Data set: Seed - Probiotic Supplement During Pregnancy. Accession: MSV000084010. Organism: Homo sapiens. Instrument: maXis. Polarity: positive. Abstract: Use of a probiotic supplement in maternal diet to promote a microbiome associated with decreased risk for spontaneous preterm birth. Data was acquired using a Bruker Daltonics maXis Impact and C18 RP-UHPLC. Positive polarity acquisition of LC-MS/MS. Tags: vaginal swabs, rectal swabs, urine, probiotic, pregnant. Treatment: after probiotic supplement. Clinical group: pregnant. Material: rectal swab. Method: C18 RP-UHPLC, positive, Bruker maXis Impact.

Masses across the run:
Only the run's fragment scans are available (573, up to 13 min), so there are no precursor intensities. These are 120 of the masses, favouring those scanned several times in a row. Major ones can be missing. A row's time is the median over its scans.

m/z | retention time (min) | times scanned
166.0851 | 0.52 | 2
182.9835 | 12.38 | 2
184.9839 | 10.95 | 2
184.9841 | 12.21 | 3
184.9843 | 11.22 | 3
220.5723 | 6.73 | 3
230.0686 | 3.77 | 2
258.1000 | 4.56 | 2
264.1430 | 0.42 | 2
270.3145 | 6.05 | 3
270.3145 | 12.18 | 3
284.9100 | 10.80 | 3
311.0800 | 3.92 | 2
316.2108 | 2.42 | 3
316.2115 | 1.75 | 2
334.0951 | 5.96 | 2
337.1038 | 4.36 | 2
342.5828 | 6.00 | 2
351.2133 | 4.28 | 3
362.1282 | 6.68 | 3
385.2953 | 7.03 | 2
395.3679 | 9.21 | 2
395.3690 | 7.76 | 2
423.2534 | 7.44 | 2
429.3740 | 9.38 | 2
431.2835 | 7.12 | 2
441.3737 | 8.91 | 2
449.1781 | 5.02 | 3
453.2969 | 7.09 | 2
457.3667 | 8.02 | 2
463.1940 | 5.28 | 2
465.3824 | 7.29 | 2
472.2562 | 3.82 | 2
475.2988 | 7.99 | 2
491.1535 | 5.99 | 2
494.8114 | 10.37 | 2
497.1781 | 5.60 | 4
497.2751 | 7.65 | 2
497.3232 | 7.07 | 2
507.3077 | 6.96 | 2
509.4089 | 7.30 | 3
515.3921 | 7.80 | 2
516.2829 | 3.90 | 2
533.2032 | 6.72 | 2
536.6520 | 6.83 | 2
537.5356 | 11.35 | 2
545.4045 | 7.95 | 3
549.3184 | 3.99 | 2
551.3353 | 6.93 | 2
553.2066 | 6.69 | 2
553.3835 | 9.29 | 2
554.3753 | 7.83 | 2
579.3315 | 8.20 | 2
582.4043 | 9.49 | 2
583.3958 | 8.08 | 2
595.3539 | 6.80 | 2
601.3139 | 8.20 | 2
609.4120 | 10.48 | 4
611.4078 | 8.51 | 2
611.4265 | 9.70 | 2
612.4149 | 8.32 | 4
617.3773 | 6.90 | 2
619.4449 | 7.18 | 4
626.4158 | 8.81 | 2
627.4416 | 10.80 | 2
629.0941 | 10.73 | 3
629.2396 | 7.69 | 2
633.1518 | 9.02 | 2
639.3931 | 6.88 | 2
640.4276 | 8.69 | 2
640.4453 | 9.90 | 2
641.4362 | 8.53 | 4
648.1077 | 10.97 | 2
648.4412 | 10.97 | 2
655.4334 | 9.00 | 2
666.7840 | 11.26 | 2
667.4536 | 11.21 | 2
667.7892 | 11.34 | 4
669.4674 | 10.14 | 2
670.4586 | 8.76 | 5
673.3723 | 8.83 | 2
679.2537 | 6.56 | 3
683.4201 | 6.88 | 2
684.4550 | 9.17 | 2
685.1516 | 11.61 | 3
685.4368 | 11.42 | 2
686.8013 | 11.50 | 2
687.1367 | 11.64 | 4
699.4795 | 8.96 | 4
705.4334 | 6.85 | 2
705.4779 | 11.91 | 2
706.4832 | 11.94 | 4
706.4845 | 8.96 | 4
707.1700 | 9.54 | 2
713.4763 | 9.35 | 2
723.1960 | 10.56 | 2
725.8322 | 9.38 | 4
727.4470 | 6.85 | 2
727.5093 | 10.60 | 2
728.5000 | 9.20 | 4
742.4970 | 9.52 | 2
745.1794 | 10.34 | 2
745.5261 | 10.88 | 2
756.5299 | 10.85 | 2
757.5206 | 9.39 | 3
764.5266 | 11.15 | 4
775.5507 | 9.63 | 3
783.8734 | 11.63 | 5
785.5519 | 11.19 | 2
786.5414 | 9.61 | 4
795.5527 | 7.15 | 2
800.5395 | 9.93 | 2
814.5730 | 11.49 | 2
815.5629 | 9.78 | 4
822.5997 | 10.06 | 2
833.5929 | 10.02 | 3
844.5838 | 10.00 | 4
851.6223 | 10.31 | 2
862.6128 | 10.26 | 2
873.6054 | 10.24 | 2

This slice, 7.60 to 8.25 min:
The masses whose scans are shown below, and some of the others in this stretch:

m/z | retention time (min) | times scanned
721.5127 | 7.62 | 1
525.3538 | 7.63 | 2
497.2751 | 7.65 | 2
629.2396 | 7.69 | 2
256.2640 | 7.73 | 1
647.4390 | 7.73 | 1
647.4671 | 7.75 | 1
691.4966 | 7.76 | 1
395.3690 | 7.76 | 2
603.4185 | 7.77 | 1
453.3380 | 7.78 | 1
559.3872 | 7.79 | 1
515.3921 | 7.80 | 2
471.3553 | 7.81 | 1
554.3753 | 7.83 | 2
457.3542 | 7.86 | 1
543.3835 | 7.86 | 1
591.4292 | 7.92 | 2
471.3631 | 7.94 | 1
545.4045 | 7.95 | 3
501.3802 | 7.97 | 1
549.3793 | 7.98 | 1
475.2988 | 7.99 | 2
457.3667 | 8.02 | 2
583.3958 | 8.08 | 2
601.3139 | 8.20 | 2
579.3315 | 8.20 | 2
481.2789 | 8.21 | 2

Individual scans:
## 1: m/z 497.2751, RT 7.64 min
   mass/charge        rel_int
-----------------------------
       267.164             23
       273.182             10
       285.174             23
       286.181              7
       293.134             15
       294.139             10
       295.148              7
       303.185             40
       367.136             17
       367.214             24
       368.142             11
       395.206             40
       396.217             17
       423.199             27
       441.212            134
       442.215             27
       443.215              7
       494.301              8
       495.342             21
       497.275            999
C28H43NaO4P+; most likely C28H43O4P as [M+Na]+. No structure assigned. Confidence 0.81. Likely class: Organic phosphoric acids and derivatives. This ion alone may not settle the call.
Peak formulas, by exact mass: 293.134 C16H22O3P+ | 295.148 C16H24O3P+ | 441.212 C24H35NaO4P+ loss of C4H8 | 497.275 C28H43NaO4P+ (precursor)

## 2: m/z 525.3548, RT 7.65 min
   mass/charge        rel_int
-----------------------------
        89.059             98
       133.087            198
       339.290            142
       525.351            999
Ion formula probably C31H50NaO5+. This ion alone may not settle the call. Confidence 0.58.

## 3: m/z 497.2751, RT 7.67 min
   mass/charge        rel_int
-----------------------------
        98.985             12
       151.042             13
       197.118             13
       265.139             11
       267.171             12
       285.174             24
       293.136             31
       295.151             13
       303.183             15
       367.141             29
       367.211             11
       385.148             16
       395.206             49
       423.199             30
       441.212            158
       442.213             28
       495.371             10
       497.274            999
Ion formula C28H43NaO4P+; adduct and structure open. This ion alone may not settle the call.

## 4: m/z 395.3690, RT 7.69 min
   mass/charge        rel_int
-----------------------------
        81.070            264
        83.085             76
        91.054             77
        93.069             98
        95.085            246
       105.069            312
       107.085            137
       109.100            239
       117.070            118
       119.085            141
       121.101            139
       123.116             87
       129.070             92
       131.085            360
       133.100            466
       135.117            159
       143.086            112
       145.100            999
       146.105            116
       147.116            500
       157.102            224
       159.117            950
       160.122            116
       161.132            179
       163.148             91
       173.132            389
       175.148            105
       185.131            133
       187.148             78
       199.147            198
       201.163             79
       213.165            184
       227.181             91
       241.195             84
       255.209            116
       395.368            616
Ion formula probably C29H47+. Confidence 0.88. Likely class: Steroids and steroid derivatives.
Peak formulas, by exact mass: 81.070 C6H9+ | 83.085 C6H11+ | 91.054 C7H7+ | 93.069 C7H9+ | 95.085 C7H11+ | 105.069 C8H9+ | 107.085 C8H11+ | 109.100 C8H13+ | 117.070 C9H9+ | 119.085 C9H11+ | 121.101 C9H13+ | 123.116 C9H15+ | 129.070 C10H9+ | 131.085 C10H11+ | 133.100 C10H13+ | 135.117 C10H15+ | 143.086 C11H11+ | 145.100 C11H13+ | 147.116 C11H15+ | 157.102 C12H13+ | 159.117 C12H15+ | 161.132 C12H17+ | 163.148 C12H19+ | 173.132 C13H17+ | 175.148 C13H19+ | 185.131 C14H17+ | 187.148 C14H19+ | 199.147 C15H19+ | 201.163 C15H21+ | 213.165 C16H21+ | 227.181 C17H23+ | 241.195 C18H25+ | 255.209 C19H27+ | 395.368 C29H47+ (precursor)
Ranked candidates: Ikshusterol, CCC(CCC(C)C1CCC2C3C(O)C=C4CC(O)CCC4(C)C3CCC12C)C(C)C as [M+H-2H2O]+: 19% | Stigmast-4-ene-3,6-diol, CCC(CCC(C)C1CCC2C3CC(O)C4=CC(O)CCC4(C)C3CCC12C)C(C)C as [M+H-2H2O]+: 4% | CCC(CCC(C)C1CCC2C3C=CC4=CC=CCC4(C)C3CCC12C)C(C)C as [M+H]+: 4% | other: 73%

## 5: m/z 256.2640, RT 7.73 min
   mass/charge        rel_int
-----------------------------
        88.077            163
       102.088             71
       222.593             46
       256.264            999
C16H34NO+; most likely C16H33NO as [M+H]+. No structure assigned. Confidence 0.95.
Peak formulas, by exact mass: 88.077 C4H10NO+ | 256.264 C16H34NO+ (precursor)
Ranked candidates for C16H33NO [M+H]+: Palmitamide, CCCCCCCCCCCCCCCC(N)=O: 46% | other: 54%

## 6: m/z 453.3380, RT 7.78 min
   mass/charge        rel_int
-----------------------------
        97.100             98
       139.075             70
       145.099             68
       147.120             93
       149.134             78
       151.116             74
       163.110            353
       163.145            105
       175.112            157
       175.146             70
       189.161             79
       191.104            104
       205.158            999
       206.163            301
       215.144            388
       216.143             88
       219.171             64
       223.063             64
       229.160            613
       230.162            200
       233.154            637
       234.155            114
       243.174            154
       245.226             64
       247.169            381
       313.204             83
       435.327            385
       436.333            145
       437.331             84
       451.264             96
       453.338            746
Ion formula C30H45O3+; adduct and structure open. A better scan would help confirm this. Confidence 0.97.
Peak formulas, by exact mass: 97.100 C7H13+ | 139.075 C8H11O2+ | 149.134 C11H17+ | 163.110 C11H15O+ | 175.112 C12H15O+ | 205.158 C14H21O+ | 215.144 C15H19O+ | 229.160 C16H21O+ | 233.154 C15H21O2+ | 243.174 C17H23O+ | 245.226 C18H29+ | 247.169 C16H23O2+ | 435.327 C30H43O2+ loss of H2O | 453.338 C30H45O3+ (precursor)

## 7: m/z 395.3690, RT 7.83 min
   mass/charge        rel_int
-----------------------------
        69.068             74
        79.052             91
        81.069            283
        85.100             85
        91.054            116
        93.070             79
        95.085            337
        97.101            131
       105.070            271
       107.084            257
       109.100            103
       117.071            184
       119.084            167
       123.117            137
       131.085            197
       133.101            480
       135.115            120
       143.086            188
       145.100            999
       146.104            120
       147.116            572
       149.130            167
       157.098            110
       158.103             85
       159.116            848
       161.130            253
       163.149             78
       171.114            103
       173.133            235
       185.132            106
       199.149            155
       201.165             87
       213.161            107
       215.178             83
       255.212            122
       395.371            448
C29H47+; most likely C29H50O2 as [M+H-2H2O]+. No structure assigned. Confidence 0.89. Likely class: Steroids and steroid derivatives.
Peak formulas, by exact mass: 81.069 C6H9+ | 85.100 C6H13+ | 91.054 C7H7+ | 93.070 C7H9+ | 95.085 C7H11+ | 97.101 C7H13+ | 105.070 C8H9+ | 107.084 C8H11+ | 109.100 C8H13+ | 117.071 C9H9+ | 119.084 C9H11+ | 123.117 C9H15+ | 131.085 C10H11+ | 133.101 C10H13+ | 135.115 C10H15+ | 143.086 C11H11+ | 145.100 C11H13+ | 147.116 C11H15+ | 159.116 C12H15+ | 163.149 C12H19+ | 173.133 C13H17+ | 185.132 C14H17+ | 199.149 C15H19+ | 201.165 C15H21+ | 215.178 C16H23+ | 255.212 C19H27+ | 395.371 C29H47+ (precursor)

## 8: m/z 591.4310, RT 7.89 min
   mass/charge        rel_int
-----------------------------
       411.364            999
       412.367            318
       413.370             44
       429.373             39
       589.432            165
Ion formula probably C35H59O7+. A better scan would help confirm this. Confidence 0.68.
Peak formulas, by exact mass: 411.364 C29H47O+
Ranked candidates for C35H58O7 [M+H]+: CCC(CCC(C)C1CCC2C3C(=O)C=C4CC(OC5OC(CO)C(O)C(O)C5O)CCC4(C)C3CCC12C)C(C)C: 28% | other: 72%

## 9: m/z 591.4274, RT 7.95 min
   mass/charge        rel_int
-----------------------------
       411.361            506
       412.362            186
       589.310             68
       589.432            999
Ion formula probably C35H59O7+.

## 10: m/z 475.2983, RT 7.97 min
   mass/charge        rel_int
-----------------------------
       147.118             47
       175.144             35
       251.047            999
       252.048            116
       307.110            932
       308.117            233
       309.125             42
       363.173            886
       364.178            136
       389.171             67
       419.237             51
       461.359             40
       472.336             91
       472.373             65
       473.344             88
C28H44O4P+; most likely C28H43O4P as [M+H]+. No structure assigned. Confidence 0.89.
Peak formulas, by exact mass: 147.118 C11H15+ | 307.110 C16H20O4P+ | 309.125 C16H22O4P+ | 363.173 C20H28O4P+ | 419.237 C24H36O4P+ loss of C4H8

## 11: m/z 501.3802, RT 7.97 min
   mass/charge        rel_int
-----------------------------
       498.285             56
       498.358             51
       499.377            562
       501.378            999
Ion formula probably C28H53O7+. This ion alone may not settle the call.

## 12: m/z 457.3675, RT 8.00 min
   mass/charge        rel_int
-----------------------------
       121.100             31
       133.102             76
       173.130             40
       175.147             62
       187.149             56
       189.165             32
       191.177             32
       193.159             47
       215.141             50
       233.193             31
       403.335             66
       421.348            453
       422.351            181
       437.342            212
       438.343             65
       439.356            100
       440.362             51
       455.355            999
Ion formula probably C30H49O3+. A better scan would help confirm this.

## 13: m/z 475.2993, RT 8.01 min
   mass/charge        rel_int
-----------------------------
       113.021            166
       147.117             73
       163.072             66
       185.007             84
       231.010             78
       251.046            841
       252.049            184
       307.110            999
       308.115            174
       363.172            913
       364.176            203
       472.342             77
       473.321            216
C28H44O4P+; most likely C28H43O4P as [M+H]+. No structure assigned. Confidence 0.88. Likely class: Organic phosphoric acids and derivatives.
Peak formulas, by exact mass: 147.117 C11H15+ | 251.046 C12H12O4P+ | 307.110 C16H20O4P+ | 363.172 C20H28O4P+

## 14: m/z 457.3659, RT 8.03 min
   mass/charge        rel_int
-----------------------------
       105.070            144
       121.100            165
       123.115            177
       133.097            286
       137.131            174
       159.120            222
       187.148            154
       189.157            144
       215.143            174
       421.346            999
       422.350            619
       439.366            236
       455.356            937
Ion formula probably C30H49O3+. A better scan would help confirm this. Confidence 0.83.
Peak formulas, by exact mass: 105.070 C8H9+ | 121.100 C9H13+ | 137.131 C10H17+ | 187.148 C14H19+ | 215.143 C15H19O+ | 421.346 C30H45O+ loss of 2 H2O

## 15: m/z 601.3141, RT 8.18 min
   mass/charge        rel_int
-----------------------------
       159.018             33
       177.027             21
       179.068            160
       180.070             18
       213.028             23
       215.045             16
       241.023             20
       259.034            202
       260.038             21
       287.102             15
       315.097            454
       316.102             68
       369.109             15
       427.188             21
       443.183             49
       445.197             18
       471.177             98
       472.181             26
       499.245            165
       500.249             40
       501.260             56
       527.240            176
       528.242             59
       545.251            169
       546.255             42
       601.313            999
C28H51NaO10P+; most likely C28H51O10P as [M+Na]+. No structure assigned. A better scan would help confirm this. Confidence 0.78.
Peak formulas, by exact mass: 159.018 C4H9NaO3P+ | 177.027 C4H11NaO4P+ | 179.068 C8H12NaO3+ | 213.028 C7H11NaO4P+ | 427.188 C19H33NaO7P+ | 443.183 C19H33NaO8P+ | 471.177 C20H33NaO9P+ | 527.240 C24H41NaO9P+ loss of C4H10O | 545.251 C24H43NaO10P+ loss of C4H8 | 601.313 C28H51NaO10P+ (precursor)

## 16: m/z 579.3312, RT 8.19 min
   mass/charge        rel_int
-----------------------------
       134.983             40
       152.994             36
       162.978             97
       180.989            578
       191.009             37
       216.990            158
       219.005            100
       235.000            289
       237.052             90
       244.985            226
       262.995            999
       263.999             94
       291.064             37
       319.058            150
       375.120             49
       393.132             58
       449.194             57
Appears at about the same time as scan 15, and the two masses fit one molecule, C28H51O10P, as [M+Na]+ there and [M+H]+ here. So this ion is probably C28H52O10P+.
Peak formulas, by exact mass: 134.983 C3H4O4P+ | 162.978 C4H4O5P+ | 180.989 C4H6O6P+ | 216.990 C7H6O6P+ | 219.005 C7H8O6P+ | 235.000 C7H8O7P+ | 237.052 C8H14O6P+ | 244.985 C8H6O7P+ | 393.132 C16H26O9P+ | 449.194 C20H34O9P+
Ranked candidates for C28H51O10P [M+H]+: CCCCOC(=O)CC(C(=O)OCCCC)P(=O)(OCCCC)C(CC(=O)OCCCC)C(=O)OCCCC (in silico): 13% | other: 87%

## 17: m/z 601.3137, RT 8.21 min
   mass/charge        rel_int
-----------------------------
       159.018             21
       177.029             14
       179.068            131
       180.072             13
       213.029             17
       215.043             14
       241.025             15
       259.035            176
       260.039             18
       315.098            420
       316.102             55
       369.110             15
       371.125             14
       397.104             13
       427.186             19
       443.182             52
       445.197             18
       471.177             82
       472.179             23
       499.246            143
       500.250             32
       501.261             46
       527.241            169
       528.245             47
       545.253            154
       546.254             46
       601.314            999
C28H51NaO10P+; most likely C28H51O10P as [M+Na]+. No structure assigned. A better scan would help confirm this. Confidence 0.78.
Peak formulas, by exact mass: 159.018 C4H9NaO3P+ | 179.068 C8H12NaO3+ | 427.186 C19H33NaO7P+ | 443.182 C19H33NaO8P+ | 471.177 C20H33NaO9P+ | 527.241 C24H41NaO9P+ loss of C4H10O | 545.253 C24H43NaO10P+ loss of C4H8 | 601.314 C28H51NaO10P+ (precursor)

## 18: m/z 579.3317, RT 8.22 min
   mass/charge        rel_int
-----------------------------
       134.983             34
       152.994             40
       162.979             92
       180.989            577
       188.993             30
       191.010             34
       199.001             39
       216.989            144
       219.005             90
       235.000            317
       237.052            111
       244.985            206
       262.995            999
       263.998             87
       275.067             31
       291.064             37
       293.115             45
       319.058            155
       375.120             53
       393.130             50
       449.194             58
Elutes with scan 15, and together they fit one molecule, C28H51O10P, as [M+Na]+ there and [M+H]+ here. So this ion is probably C28H52O10P+.
Peak formulas, by exact mass: 162.979 C4H4O5P+ | 180.989 C4H6O6P+ | 216.989 C7H6O6P+ | 219.005 C7H8O6P+ | 235.000 C7H8O7P+ | 237.052 C8H14O6P+ | 244.985 C8H6O7P+ | 393.130 C16H26O9P+ | 449.194 C20H34O9P+
Ranked candidates for C28H51O10P [M+H]+: CCCCOC(=O)CC(C(=O)OCCCC)P(=O)(OCCCC)C(CC(=O)OCCCC)C(=O)OCCCC (in silico): 13% | other: 87%

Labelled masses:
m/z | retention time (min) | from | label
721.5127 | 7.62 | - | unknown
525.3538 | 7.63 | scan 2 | tentatively C31H50NaO5+
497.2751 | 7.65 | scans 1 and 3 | probably C28H43O4P [M+Na]+
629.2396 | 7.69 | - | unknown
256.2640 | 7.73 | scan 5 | probably C16H33NO [M+H]+
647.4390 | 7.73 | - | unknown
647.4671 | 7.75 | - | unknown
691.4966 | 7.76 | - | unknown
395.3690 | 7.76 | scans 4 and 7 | probably C29H50O2 [M+H-2H2O]+
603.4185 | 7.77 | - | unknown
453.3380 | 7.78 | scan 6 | probably C30H45O3+
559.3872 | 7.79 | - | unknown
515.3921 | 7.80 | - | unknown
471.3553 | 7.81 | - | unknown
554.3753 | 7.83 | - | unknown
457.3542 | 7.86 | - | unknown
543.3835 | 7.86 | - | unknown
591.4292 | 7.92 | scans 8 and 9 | tentatively C35H59O7+
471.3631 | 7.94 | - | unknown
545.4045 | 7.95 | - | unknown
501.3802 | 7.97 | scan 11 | tentatively C28H53O7+
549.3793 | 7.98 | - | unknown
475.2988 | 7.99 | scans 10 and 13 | probably C28H43O4P [M+H]+
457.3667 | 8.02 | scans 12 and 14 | tentatively C30H49O3+
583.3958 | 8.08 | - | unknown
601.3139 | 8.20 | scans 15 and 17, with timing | probably [M+Na]+ of the molecule that gives 579.3315 (C28H51O10P)
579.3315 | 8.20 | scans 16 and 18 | probably C28H51O10P [M+H]+
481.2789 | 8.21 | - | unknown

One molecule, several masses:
- At 8.20 min, 2 masses probably come from one molecule, C28H51O10P: 579.3315 [M+H]+ and 601.3139 [M+Na]+.